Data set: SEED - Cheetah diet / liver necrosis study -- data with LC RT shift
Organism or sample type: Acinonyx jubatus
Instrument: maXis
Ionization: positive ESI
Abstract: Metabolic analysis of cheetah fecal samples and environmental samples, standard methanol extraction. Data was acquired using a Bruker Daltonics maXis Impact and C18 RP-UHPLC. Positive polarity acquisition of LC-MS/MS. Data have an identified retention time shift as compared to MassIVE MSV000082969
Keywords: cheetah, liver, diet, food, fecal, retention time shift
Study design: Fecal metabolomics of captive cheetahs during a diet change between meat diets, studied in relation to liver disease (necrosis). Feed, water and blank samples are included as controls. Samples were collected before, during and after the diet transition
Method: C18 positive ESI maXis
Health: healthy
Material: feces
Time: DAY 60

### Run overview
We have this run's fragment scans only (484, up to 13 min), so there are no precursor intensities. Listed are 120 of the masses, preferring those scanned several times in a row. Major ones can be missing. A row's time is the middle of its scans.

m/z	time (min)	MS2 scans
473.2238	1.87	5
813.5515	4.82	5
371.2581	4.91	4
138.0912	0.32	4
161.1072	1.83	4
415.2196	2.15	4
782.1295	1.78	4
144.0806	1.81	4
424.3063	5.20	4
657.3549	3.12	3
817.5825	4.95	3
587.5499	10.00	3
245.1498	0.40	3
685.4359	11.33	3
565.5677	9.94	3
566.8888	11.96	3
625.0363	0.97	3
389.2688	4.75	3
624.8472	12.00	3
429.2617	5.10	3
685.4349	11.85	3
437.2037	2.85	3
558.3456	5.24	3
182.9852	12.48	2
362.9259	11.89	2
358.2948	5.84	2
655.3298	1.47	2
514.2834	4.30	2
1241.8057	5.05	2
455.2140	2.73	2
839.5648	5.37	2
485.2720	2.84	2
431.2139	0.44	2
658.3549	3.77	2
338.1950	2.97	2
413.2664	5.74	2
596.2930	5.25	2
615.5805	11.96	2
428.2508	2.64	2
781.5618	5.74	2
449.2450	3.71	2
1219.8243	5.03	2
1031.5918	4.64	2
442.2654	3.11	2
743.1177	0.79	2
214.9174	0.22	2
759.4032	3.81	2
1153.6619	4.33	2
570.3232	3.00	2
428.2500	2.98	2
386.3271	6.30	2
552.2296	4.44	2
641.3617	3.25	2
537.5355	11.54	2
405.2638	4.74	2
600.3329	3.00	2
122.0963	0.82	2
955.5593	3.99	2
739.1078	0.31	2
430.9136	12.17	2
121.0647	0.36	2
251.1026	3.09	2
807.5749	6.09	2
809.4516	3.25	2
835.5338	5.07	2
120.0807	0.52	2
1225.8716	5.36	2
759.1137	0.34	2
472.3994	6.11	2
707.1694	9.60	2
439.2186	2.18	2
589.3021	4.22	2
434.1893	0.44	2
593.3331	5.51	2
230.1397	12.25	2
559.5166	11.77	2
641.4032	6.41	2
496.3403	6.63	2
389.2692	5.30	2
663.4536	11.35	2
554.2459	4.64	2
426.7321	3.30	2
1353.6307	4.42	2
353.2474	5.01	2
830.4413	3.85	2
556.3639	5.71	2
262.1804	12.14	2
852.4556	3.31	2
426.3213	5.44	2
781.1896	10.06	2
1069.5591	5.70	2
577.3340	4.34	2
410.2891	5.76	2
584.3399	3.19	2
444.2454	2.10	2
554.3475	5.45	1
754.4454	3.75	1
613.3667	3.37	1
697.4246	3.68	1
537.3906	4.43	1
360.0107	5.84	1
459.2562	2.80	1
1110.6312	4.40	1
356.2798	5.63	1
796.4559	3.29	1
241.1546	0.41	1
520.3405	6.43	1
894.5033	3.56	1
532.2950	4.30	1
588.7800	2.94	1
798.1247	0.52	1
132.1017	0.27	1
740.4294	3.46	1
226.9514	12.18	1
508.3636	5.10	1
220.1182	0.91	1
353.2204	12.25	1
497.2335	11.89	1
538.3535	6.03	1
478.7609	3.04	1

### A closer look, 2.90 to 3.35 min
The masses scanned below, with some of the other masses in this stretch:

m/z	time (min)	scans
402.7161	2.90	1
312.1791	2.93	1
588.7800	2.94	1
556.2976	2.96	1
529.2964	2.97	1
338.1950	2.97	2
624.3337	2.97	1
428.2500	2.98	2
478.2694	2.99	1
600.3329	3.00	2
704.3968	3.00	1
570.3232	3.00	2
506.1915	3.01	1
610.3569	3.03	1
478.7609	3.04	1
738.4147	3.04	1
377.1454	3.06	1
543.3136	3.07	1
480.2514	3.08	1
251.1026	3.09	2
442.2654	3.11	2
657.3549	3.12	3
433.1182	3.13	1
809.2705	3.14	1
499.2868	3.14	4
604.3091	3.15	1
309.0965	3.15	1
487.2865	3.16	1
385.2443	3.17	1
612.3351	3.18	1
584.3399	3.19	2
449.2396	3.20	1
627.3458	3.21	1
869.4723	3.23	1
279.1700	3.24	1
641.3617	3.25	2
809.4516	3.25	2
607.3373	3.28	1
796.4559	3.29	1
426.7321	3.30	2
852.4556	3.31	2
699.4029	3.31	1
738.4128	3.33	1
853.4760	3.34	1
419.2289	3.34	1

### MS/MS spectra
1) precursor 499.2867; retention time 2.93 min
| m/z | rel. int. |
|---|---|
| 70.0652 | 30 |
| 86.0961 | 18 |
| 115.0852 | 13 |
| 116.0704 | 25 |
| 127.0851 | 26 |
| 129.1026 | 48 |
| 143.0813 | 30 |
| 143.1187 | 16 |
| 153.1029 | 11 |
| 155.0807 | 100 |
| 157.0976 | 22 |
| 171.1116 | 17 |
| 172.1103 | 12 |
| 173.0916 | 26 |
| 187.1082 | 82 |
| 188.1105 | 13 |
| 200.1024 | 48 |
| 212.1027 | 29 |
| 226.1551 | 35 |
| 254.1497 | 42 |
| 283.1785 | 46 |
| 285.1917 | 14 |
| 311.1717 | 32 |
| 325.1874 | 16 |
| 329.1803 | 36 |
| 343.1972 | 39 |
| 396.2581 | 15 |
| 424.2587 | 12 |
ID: Best ion formula, uncertain: C22H39N6O7+. This scan alone may not settle the call.
Fragment ions:
- 70.0652 = C4H8N+
- 86.0961 = C5H12N+
- 116.0704 = C5H10NO2+
- 129.1026 = C6H13N2O+
- 143.0813 = C6H11N2O2+
- 143.1187 = C7H15N2O+
- 153.1029 = C8H13N2O+
- 155.0807 = C7H11N2O2+
- 157.0976 = C7H13N2O2+
- 173.0916 = C7H13N2O3+
- 187.1082 = C8H15N2O3+
- 200.1024 = C8H14N3O3+
- 212.1027 = C9H14N3O3+
- 226.1551 = C11H20N3O2+
- 254.1497 = C12H20N3O3+
- 283.1785 = C15H25NO4+•
- 285.1917 = C13H25N4O3+
- 311.1717 = C14H23N4O4+ loss of C8H16N2O3
- 325.1874 = C15H25N4O4+ loss of C7H14N2O3
- 343.1972 = C15H27N4O5+ loss of C7H12N2O2

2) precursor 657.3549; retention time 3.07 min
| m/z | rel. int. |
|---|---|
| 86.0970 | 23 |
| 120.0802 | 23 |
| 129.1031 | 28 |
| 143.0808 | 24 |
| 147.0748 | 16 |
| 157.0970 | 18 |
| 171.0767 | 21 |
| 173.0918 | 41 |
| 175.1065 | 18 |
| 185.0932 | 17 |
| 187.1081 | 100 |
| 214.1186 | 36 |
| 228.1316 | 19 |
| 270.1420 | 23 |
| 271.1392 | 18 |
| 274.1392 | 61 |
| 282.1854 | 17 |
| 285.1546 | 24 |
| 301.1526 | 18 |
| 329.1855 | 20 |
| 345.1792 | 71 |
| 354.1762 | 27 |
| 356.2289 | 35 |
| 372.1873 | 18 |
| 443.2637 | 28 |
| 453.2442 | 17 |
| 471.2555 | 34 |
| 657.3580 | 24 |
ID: Low-mass fragments fit 173.0918 C7H13N2O3+, 171.0767 C7H11N2O3+, 157.0970 C7H13N2O2+, 143.0808 C6H11N2O2+, 120.0802 C8H10N+, 86.0970 C5H12N+. Often a marker: 120.0802 (phenylalanine immonium), 86.0970 (leucine or isoleucine immonium); isomers are possible. No confident formula. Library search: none.

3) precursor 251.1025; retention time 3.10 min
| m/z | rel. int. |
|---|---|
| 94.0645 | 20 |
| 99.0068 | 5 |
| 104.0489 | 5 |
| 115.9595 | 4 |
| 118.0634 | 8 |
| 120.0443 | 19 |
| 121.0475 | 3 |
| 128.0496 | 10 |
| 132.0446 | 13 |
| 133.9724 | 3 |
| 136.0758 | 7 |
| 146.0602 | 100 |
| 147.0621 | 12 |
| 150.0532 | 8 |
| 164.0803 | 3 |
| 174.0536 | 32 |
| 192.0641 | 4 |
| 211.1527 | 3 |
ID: [M+H]+ of C12H14N2O4, probably 2-acetamido-4-(2-aminophenyl)-4-oxobutanoic acid, CC(=O)NC(CC(=O)c1ccccc1N)C(=O)O.
Ranked candidates for C12H14N2O4 [M+H]+:
- 2-acetamido-4-(2-aminophenyl)-4-oxobutanoic acid, CC(=O)NC(CC(=O)c1ccccc1N)C(=O)O 0.85
- not listed 0.15
Fragment ions:
- 94.0645 = C6H8N+ loss of C6H7NO4
- 99.0068 = C4H3O3+ loss of C8H12N2O
- 104.0489 = C7H6N+ loss of C5H9NO4
- 120.0443 = C7H6NO+ loss of C5H9NO3
- 128.0496 = C9H6N+ loss of C3H9NO4
- 132.0446 = C8H6NO+ loss of C4H9NO3
- 136.0758 = C8H10NO+ loss of C4H5NO3
- 146.0602 = C9H8NO+ loss of C3H7NO3

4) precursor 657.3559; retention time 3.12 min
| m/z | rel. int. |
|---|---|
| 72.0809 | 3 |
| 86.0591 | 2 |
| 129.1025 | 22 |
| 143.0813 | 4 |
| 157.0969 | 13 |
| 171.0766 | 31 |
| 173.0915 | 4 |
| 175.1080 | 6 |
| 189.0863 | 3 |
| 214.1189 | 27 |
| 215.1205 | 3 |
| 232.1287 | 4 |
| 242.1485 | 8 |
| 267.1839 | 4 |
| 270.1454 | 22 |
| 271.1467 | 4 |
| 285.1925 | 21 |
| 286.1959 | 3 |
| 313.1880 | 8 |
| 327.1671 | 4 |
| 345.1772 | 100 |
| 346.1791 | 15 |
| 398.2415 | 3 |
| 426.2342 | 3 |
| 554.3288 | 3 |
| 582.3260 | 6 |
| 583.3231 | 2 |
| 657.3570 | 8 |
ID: Best ion formula, uncertain: C28H49N8O10+.
Fragment ions:
- 129.1025 = C6H13N2O+
- 143.0813 = C6H11N2O2+
- 157.0969 = C7H13N2O2+
- 171.0766 = C7H11N2O3+
- 173.0915 = C7H13N2O3+
- 175.1080 = C7H15N2O3+
- 214.1189 = C9H16N3O3+
- 285.1925 = C13H25N4O3+
- 657.3570 = C28H49N8O10+ precursor

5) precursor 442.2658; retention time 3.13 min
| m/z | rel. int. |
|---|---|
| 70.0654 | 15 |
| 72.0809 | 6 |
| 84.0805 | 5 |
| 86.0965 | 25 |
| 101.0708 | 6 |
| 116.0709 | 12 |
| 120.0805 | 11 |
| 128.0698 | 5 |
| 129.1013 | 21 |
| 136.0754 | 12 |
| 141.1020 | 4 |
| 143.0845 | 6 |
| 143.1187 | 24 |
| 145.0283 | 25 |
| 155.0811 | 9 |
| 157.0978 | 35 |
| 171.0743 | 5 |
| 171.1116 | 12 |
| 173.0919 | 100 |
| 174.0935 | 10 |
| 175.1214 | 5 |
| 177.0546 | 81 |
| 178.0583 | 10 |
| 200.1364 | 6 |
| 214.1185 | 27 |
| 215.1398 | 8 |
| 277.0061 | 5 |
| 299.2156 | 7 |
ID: C20H36N5O6+; most likely C20H35N5O6 as [M+H]+. No structure assigned. This scan alone may not settle the call.
Fragment ions:
- 70.0654 = C4H8N+
- 72.0809 = C4H10N+
- 84.0805 = C5H10N+
- 86.0965 = C5H12N+
- 101.0708 = C4H9N2O+
- 116.0709 = C5H10NO2+
- 120.0805 = C8H10N+
- 128.0698 = C6H10NO2+
- 129.1013 = C6H13N2O+
- 136.0754 = C8H10NO+
- 141.1020 = C7H13N2O+
- 143.0845 = C11H11+
- 143.1187 = C7H15N2O+
- 145.0283 = C9H5O2+
- 155.0811 = C7H11N2O2+
- 157.0978 = C7H13N2O2+
- 173.0919 = C7H13N2O3+
- 177.0546 = C10H9O3+
- 214.1185 = C9H16N3O3+
- 215.1398 = C10H19N2O3+

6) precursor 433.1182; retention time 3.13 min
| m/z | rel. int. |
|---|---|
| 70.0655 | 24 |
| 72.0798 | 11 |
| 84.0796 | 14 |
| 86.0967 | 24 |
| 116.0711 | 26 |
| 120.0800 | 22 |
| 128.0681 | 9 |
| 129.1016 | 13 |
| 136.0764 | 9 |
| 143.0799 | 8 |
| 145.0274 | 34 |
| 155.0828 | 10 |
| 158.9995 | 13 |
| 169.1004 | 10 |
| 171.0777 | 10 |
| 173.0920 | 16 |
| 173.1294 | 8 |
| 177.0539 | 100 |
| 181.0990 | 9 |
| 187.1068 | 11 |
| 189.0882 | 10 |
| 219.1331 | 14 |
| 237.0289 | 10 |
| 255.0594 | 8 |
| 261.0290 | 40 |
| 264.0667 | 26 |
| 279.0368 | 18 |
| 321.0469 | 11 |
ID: Low-mass fragments fit 173.0920 C7H13N2O3+, 169.1004 C13H13+, 116.0711 C5H10NO2+, 86.0967 C5H12N+, 70.0655 C4H8N+. Often a marker: 86.0967 (leucine or isoleucine immonium), 70.0655 (proline immonium); isomers are possible. No confident formula. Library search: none.

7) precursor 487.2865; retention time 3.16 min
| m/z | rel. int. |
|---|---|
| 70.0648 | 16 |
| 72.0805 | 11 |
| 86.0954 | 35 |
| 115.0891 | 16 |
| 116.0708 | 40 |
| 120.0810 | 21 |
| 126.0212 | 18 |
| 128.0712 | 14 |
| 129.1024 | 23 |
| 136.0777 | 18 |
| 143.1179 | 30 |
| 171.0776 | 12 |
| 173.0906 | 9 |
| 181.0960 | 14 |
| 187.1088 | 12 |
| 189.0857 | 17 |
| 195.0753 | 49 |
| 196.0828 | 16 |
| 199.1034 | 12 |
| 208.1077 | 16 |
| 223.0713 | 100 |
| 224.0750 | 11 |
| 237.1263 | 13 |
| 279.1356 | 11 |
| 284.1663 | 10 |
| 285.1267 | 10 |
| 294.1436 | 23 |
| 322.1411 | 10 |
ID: C21H39N6O7+; most likely C21H38N6O7 as [M+H]+. No structure assigned. This scan alone may not settle the call.
Fragment ions:
- 70.0648 = C4H8N+
- 72.0805 = C4H10N+
- 86.0954 = C5H12N+
- 116.0708 = C5H10NO2+
- 120.0810 = C8H10N+
- 128.0712 = C6H10NO2+
- 129.1024 = C6H13N2O+
- 143.1179 = C7H15N2O+
- 181.0960 = C7H11N5O+•
- 196.0828 = C7H10N5O2+
- 199.1034 = C4H15N4O5+
- 208.1077 = C10H14N3O2+
- 223.0713 = C10H11N2O4+
- 322.1411 = C17H22O6+•

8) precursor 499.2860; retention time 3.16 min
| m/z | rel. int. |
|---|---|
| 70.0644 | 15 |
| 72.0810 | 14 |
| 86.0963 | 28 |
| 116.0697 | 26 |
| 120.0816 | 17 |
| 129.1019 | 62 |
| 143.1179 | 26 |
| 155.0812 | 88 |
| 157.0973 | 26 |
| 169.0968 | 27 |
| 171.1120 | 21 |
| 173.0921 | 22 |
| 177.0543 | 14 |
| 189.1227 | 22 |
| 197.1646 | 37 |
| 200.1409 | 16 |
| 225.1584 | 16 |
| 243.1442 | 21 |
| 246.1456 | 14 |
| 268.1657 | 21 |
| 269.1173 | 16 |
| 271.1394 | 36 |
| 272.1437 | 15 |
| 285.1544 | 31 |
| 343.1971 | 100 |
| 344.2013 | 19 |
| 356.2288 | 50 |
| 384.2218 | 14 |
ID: C22H39N6O7+; most likely C22H38N6O7 as [M+H]+. No structure assigned. This scan alone may not settle the call.
Fragment ions:
- 70.0644 = C4H8N+
- 72.0810 = C4H10N+
- 86.0963 = C5H12N+
- 116.0697 = C5H10NO2+
- 120.0816 = C8H10N+
- 129.1019 = C6H13N2O+
- 143.1179 = C7H15N2O+
- 155.0812 = C7H11N2O2+
- 157.0973 = C7H13N2O2+
- 169.0968 = C8H13N2O2+
- 171.1120 = C8H15N2O2+
- 173.0921 = C7H13N2O3+
- 177.0543 = C10H9O3+
- 189.1227 = C8H17N2O3+
- 197.1646 = C11H21N2O+
- 225.1584 = C10H19N5O+•
- 243.1442 = C10H19N4O3+
- 268.1657 = C13H22N3O3+
- 269.1173 = C17H17O3+
- 271.1394 = C11H19N4O4+
- 285.1544 = C12H21N4O4+
- 343.1971 = C15H27N4O5+ loss of C7H12N2O2
- 356.2288 = C16H30N5O4+ loss of C6H9NO3

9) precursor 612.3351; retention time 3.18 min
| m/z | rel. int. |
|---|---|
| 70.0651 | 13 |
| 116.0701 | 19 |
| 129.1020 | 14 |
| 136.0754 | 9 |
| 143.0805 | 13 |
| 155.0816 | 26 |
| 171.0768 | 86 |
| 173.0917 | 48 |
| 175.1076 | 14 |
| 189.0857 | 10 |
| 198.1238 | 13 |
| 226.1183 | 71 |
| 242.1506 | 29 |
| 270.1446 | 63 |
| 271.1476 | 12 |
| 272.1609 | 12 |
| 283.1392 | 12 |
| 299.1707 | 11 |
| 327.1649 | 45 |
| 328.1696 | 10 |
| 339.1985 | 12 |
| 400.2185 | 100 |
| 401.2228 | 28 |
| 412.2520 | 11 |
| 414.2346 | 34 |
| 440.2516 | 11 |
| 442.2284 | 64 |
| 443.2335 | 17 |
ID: Best ion formula, uncertain: C27H46N7O9+. Another ion of the same compound would help confirm this.
Fragment ions:
- 70.0651 = C4H8N+
- 116.0701 = C5H10NO2+
- 129.1020 = C6H13N2O+
- 136.0754 = C8H10NO+
- 143.0805 = C6H11N2O2+
- 155.0816 = C7H11N2O2+
- 171.0768 = C7H11N2O3+
- 173.0917 = C7H13N2O3+
- 175.1076 = C7H15N2O3+
- 198.1238 = C9H16N3O2+
- 226.1183 = C10H16N3O3+
- 242.1506 = C11H20N3O3+
- 270.1446 = C12H20N3O4+
- 339.1985 = C11H27N6O6+
- 400.2185 = C17H30N5O6+
- 412.2520 = C14H34N7O7+
- 414.2346 = C18H32N5O6+ loss of C9H14N2O3
- 442.2284 = C19H32N5O7+ loss of C8H14N2O2

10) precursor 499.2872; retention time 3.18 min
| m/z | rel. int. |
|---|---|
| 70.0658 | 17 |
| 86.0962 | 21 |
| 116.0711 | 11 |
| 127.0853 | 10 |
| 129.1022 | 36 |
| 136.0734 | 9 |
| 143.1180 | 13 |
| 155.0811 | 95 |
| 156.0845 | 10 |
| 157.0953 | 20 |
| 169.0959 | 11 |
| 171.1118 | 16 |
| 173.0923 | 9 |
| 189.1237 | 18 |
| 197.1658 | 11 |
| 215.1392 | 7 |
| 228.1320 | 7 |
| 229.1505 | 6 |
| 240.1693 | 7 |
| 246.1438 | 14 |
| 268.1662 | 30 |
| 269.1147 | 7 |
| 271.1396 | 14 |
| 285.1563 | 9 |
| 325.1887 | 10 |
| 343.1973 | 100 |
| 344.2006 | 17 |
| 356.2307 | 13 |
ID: C22H39N6O7+; most likely C22H38N6O7 as [M+H]+. No structure assigned. This scan alone may not settle the call.
Fragment ions:
- 70.0658 = C4H8N+
- 86.0962 = C5H12N+
- 116.0711 = C5H10NO2+
- 129.1022 = C6H13N2O+
- 143.1180 = C7H15N2O+
- 155.0811 = C7H11N2O2+
- 169.0959 = C6H11N5O+•
- 171.1118 = C8H15N2O2+
- 173.0923 = C7H13N2O3+
- 189.1237 = C8H17N2O3+
- 215.1392 = C10H19N2O3+
- 246.1438 = C10H20N3O4+
- 268.1662 = C13H22N3O3+
- 269.1147 = C13H13N6O+
- 271.1396 = C11H19N4O4+
- 285.1563 = C12H21N4O4+
- 325.1887 = C17H27NO5+•
- 343.1973 = C15H27N4O5+ loss of C7H12N2O2

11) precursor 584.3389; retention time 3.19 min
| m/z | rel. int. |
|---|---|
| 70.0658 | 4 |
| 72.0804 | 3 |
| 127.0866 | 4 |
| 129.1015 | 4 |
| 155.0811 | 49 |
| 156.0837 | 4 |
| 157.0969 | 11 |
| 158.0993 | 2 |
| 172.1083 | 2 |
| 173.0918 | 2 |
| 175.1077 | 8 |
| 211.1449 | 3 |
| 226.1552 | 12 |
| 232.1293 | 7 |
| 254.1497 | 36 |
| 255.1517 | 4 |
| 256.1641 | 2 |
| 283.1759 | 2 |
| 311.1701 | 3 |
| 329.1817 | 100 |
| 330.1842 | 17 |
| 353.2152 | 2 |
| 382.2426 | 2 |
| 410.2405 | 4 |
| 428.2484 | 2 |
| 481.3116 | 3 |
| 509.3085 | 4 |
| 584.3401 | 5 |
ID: C26H46N7O8+; most likely C26H45N7O8 as [M+H]+. No structure assigned.
Ranked candidates for C26H45N7O8 [M+H]+:
- CC(C)C(NC(=O)CNC(=O)C1CCCN1C(=O)C(NC(=O)C(NC(=O)CN)C(C)C)C(C)C)C(=O)NCC(=O)O (in silico) 0.15
- not listed 0.85
Fragment ions:
- 70.0658 = C4H8N+
- 127.0866 = C6H11N2O+
- 155.0811 = C7H11N2O2+
- 157.0969 = C7H13N2O2+
- 175.1077 = C7H15N2O3+
- 226.1552 = C11H20N3O2+
- 232.1293 = C9H18N3O4+
- 254.1497 = C12H20N3O3+
- 329.1817 = C14H25N4O5+
- 410.2405 = C19H32N5O5+ loss of C7H14N2O3
- 584.3401 = C26H46N7O8+ precursor

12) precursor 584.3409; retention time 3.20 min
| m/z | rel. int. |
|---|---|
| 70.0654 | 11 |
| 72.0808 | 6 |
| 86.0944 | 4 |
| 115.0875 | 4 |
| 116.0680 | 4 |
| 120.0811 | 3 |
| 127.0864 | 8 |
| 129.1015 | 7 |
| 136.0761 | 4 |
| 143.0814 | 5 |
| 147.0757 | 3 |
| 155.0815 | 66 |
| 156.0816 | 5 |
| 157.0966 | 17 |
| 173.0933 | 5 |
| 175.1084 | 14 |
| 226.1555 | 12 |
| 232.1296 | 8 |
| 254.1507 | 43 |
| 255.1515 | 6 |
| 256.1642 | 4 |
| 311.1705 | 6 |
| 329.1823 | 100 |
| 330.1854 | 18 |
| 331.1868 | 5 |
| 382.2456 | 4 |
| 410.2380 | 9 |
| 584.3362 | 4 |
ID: C26H46N7O8+; most likely C26H45N7O8 as [M+H]+. No structure assigned. Class: Polypeptides.
Ranked candidates for C26H45N7O8 [M+H]+:
- CC(C)C(NC(=O)CNC(=O)C1CCCN1C(=O)C(NC(=O)C(NC(=O)CN)C(C)C)C(C)C)C(=O)NCC(=O)O (in silico) 0.15
- not listed 0.85
Fragment ions:
- 70.0654 = C4H8N+
- 72.0808 = C4H10N+
- 115.0875 = C5H11N2O+
- 127.0864 = C6H11N2O+
- 129.1015 = C6H13N2O+
- 136.0761 = C8H10NO+
- 143.0814 = C6H11N2O2+
- 155.0815 = C7H11N2O2+
- 156.0816 = C11H10N+
- 157.0966 = C7H13N2O2+
- 175.1084 = C7H15N2O3+
- 226.1555 = C11H20N3O2+
- 254.1507 = C12H20N3O3+
- 329.1823 = C14H25N4O5+
- 410.2380 = C19H32N5O5+ loss of C7H14N2O3
- 584.3362 = C26H46N7O8+ precursor

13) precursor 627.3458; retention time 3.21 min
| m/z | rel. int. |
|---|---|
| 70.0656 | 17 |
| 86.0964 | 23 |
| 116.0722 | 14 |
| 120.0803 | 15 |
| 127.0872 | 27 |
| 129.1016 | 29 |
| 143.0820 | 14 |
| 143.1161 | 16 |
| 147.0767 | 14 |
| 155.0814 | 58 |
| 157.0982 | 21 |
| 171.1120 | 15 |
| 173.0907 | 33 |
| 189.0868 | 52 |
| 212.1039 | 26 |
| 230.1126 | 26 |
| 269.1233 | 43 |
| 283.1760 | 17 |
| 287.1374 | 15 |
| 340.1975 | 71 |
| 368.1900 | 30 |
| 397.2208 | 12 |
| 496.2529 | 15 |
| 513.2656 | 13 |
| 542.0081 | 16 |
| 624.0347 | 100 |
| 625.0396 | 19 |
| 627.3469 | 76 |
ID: Low-mass fragments fit 155.0814 C7H11N2O2+, 147.0767 C5H11N2O3+, 143.0820 C6H11N2O2+, 120.0803 C8H10N+, 86.0964 C5H12N+, 70.0656 C4H8N+. Often a marker: 86.0964 (leucine or isoleucine immonium), 70.0656 (proline immonium); isomers are possible. No confident formula. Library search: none.

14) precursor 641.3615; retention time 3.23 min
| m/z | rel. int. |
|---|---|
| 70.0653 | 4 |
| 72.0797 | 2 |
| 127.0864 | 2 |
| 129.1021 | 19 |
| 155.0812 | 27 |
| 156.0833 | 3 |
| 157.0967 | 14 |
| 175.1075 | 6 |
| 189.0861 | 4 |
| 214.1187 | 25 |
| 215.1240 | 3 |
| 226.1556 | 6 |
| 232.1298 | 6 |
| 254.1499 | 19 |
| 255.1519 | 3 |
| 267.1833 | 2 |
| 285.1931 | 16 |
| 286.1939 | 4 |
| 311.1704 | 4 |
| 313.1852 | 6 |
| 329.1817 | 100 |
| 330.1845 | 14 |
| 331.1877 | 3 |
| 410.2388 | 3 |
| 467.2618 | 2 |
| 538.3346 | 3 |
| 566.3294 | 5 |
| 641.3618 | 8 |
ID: Tentatively CC(C)C(NC(=O)CN)C(=O)NCC(=O)NC(C(=O)N1CCCC1C(=O)NCC(=O)NC(C(=O)NCC(=O)O)C(C)C)C(C)C or a related isomer (C28H48N8O9, [M+H]+). Class: Polypeptides.
Fragment ions:
- 129.1021 = C6H13N2O+
- 155.0812 = C7H11N2O2+
- 157.0967 = C7H13N2O2+
- 175.1075 = C7H15N2O3+
- 214.1187 = C9H16N3O3+
- 226.1556 = C11H20N3O2+
- 254.1499 = C12H20N3O3+
- 313.1852 = C13H29O8+
- 566.3294 = C26H44N7O7+ loss of C2H5NO2
- 641.3618 = C28H49N8O9+ precursor

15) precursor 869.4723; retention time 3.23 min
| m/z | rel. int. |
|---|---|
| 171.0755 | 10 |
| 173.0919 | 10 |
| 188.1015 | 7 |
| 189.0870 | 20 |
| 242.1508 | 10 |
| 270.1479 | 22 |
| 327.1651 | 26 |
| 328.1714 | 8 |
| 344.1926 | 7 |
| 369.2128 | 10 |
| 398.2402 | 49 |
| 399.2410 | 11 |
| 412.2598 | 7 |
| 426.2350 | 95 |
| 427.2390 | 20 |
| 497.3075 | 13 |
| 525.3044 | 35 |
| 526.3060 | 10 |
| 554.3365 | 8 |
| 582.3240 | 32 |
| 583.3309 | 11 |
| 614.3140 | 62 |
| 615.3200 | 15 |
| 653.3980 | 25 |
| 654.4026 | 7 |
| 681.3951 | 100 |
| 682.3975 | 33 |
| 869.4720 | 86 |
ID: Low-mass fragments fit 173.0919 C7H13N2O3+. No confident formula. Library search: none.

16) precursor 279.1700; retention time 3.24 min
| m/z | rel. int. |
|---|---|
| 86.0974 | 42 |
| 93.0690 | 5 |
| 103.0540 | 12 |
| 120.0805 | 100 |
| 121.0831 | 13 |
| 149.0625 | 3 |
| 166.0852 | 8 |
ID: Tentatively 2-[[(2S)-2-amino-3-phenylpropanoyl]amino]hexanoic acid, CCCCC(NC(=O)C(N)Cc1ccccc1)C(=O)O or a related isomer (C15H22N2O3, [M+H]+). This scan alone may not settle the call.
Fragment ions:
- 86.0974 = C5H12N+ loss of C10H11NO3
- 93.0690 = C7H9+ loss of C8H14N2O3
- 103.0540 = C8H7+ loss of C7H16N2O3
- 120.0805 = C8H10N+ loss of C7H13NO3
- 166.0852 = C9H12NO2+ loss of C6H11NO

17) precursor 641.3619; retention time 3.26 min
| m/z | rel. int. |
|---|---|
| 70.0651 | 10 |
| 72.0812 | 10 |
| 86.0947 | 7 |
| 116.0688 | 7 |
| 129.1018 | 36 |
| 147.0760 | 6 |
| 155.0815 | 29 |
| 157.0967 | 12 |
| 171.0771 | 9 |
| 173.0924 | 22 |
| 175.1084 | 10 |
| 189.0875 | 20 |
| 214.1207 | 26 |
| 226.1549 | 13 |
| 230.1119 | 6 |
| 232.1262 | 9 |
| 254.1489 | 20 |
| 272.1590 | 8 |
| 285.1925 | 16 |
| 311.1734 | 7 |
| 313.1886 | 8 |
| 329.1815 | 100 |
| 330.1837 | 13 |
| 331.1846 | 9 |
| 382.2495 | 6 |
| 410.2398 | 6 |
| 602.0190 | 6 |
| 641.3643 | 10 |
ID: Tentatively CC(C)C(NC(=O)CN)C(=O)NCC(=O)NC(C(=O)N1CCCC1C(=O)NCC(=O)NC(C(=O)NCC(=O)O)C(C)C)C(C)C or a related isomer (C28H48N8O9, [M+H]+).
Fragment ions:
- 70.0651 = C4H8N+
- 72.0812 = C4H10N+
- 129.1018 = C6H13N2O+
- 147.0760 = C5H11N2O3+
- 155.0815 = C7H11N2O2+
- 157.0967 = C7H13N2O2+
- 171.0771 = C7H11N2O3+
- 173.0924 = C7H13N2O3+
- 175.1084 = C7H15N2O3+
- 226.1549 = C11H20N3O2+
- 254.1489 = C12H20N3O3+
- 285.1925 = C13H25N4O3+
- 311.1734 = C15H19N8+
- 313.1886 = C15H21N8+
- 382.2495 = C23H32N3O2+
- 641.3643 = C28H49N8O9+ precursor

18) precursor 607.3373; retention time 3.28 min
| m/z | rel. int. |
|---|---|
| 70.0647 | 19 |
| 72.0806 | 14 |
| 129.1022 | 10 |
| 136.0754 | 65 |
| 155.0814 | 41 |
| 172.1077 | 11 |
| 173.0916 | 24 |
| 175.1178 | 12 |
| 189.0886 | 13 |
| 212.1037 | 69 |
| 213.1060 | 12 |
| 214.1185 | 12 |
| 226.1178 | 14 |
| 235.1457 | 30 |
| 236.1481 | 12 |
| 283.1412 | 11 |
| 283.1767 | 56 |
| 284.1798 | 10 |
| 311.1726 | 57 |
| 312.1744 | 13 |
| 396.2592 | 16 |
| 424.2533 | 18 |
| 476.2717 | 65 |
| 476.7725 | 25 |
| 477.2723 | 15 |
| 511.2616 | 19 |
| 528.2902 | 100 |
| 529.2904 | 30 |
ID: Neutral losses: C6H6 to 529.2904. Low-mass fragments fit 173.0916 C7H13N2O3+, 172.1077 C7H14N3O2+, 155.0814 C7H11N2O2+, 136.0754 C8H10NO+, 129.1022 C6H13N2O+, 72.0806 C4H10N+, 70.0647 C4H8N+. Often a marker: 136.0754 (tyrosine immonium), 70.0647 (proline immonium); isomers are possible. No confident formula. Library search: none.

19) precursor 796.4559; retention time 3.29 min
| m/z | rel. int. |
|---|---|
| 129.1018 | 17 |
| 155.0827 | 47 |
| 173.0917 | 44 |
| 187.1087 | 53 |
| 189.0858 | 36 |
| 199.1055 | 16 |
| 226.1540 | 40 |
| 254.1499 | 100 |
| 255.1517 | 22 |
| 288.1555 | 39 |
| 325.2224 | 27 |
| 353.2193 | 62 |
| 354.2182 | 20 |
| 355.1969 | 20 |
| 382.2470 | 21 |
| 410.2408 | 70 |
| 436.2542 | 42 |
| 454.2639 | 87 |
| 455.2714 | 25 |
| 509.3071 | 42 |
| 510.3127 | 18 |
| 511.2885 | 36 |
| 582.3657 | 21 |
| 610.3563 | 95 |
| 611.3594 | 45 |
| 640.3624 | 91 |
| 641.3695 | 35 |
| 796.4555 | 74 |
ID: Best ion formula, uncertain: C36H62N9O11+.
Fragment ions:
- 129.1018 = C6H13N2O+
- 173.0917 = C7H13N2O3+
- 226.1540 = C11H20N3O2+
- 254.1499 = C12H20N3O3+
- 354.2182 = C21H28N3O2+
- 382.2470 = C19H28N9+
- 640.3624 = C24H50N9O11+ loss of C12H12
- 641.3695 = C24H51N9O11+•
- 796.4555 = C36H62N9O11+ precursor

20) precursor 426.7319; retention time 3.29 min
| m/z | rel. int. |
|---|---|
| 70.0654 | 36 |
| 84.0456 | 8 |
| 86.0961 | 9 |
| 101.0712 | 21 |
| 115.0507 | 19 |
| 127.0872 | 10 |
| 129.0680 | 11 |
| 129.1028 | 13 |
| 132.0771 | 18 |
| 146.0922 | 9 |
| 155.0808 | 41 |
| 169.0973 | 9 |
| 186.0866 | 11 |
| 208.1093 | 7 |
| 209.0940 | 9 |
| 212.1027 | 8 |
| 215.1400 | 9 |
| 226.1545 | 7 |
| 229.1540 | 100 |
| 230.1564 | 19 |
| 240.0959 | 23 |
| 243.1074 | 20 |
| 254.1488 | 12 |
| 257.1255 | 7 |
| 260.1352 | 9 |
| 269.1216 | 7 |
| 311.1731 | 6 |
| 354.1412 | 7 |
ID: Low-mass fragments fit 169.0973 C8H13N2O2+, 146.0922 C5H12N3O2+, 129.1028 C6H13N2O+, 115.0507 C4H7N2O2+, 101.0712 C4H9N2O+, 86.0961 C5H12N+, 70.0654 C4H8N+. Often a marker: 70.0654 (proline immonium); isomers are possible. No confident formula. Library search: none.

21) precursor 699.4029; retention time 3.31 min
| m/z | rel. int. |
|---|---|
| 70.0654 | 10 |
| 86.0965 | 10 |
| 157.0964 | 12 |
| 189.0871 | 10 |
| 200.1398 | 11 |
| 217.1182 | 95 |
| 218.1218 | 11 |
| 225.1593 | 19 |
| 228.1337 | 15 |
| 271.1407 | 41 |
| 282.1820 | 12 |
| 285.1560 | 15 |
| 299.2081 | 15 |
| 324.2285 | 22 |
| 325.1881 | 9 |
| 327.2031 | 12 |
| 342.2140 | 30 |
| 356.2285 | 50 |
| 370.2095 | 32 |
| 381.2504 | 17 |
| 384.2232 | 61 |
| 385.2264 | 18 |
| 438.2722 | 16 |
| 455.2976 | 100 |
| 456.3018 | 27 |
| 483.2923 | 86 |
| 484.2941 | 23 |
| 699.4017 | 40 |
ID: Low-mass fragments fit 86.0965 C5H12N+, 70.0654 C4H8N+. No confident formula. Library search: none.

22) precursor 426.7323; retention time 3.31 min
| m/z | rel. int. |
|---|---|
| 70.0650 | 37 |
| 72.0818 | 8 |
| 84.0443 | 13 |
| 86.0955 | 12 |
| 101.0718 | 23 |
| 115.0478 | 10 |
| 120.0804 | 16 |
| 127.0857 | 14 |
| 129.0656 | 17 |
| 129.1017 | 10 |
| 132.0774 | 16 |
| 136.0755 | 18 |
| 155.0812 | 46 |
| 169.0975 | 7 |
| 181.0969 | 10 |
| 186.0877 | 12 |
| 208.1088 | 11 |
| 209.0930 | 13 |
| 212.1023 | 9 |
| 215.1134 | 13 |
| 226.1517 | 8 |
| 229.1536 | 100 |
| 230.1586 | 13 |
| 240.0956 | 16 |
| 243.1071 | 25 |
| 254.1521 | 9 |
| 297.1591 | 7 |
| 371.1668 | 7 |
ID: Low-mass fragments fit 169.0975 C8H13N2O2+, 155.0812 C7H11N2O2+, 136.0755 C8H10NO+, 129.0656 C5H9N2O2+, 120.0804 C8H10N+, 84.0443 C4H6NO+, 70.0650 C4H8N+. Often a marker: 136.0755 (tyrosine immonium), 120.0804 (phenylalanine immonium), 70.0650 (proline immonium); isomers are possible. No confident formula. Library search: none.

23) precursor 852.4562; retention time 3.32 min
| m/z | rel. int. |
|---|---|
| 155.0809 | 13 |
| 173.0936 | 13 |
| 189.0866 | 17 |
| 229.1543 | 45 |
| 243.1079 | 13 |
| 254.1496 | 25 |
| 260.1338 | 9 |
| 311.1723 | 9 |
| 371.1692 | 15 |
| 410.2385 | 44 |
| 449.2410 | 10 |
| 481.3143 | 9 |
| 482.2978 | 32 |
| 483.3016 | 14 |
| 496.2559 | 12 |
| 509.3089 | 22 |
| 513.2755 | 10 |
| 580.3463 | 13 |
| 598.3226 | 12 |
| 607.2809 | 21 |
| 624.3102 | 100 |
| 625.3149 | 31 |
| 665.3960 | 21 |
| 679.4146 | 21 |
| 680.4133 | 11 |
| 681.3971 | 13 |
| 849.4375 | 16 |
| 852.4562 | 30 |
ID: No confident formula. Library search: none.

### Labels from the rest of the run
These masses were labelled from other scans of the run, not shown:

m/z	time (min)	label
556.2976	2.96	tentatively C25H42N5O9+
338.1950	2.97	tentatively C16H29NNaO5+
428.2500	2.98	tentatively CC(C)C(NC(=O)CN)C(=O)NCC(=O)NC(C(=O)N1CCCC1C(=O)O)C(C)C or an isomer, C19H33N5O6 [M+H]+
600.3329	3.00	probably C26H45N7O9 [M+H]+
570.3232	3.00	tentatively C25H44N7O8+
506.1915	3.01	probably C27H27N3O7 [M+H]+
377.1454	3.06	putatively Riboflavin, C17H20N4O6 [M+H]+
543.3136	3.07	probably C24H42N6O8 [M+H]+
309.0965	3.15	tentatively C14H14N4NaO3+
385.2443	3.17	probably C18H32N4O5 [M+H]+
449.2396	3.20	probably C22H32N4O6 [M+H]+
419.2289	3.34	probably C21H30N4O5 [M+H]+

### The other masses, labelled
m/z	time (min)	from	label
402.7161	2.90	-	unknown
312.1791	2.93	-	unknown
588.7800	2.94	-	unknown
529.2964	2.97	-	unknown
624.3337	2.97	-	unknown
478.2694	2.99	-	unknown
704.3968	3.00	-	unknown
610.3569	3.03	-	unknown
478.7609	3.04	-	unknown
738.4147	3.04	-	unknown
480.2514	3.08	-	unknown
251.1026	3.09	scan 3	likely 2-acetamido-4-(2-aminophenyl)-4-oxobutanoic acid, C12H14N2O4 [M+H]+
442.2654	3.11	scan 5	probably C20H35N5O6 [M+H]+
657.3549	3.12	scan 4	tentatively C28H49N8O10+
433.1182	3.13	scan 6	unknown
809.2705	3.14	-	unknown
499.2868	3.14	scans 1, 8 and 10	probably C22H38N6O7 [M+H]+
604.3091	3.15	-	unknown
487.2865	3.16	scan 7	probably C21H38N6O7 [M+H]+
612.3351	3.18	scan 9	tentatively C27H46N7O9+
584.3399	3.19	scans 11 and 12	probably C26H45N7O8 [M+H]+
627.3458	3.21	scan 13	unknown
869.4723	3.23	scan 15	unknown
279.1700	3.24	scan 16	tentatively 2-[[(2S)-2-amino-3-phenylpropanoyl]amino]hexanoic acid or an isomer, C15H22N2O3 [M+H]+
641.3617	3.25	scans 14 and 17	tentatively CC(C)C(NC(=O)CN)C(=O)NCC(=O)NC(C(=O)N1CCCC1C(=O)NCC(=O)NC(C(=O)NCC(=O)O)C(C)C)C(C)C or an isomer, C28H48N8O9 [M+H]+
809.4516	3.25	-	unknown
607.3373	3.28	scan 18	unknown
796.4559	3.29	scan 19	tentatively C36H62N9O11+
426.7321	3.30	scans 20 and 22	unknown
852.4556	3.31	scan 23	unknown
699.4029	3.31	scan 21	unknown
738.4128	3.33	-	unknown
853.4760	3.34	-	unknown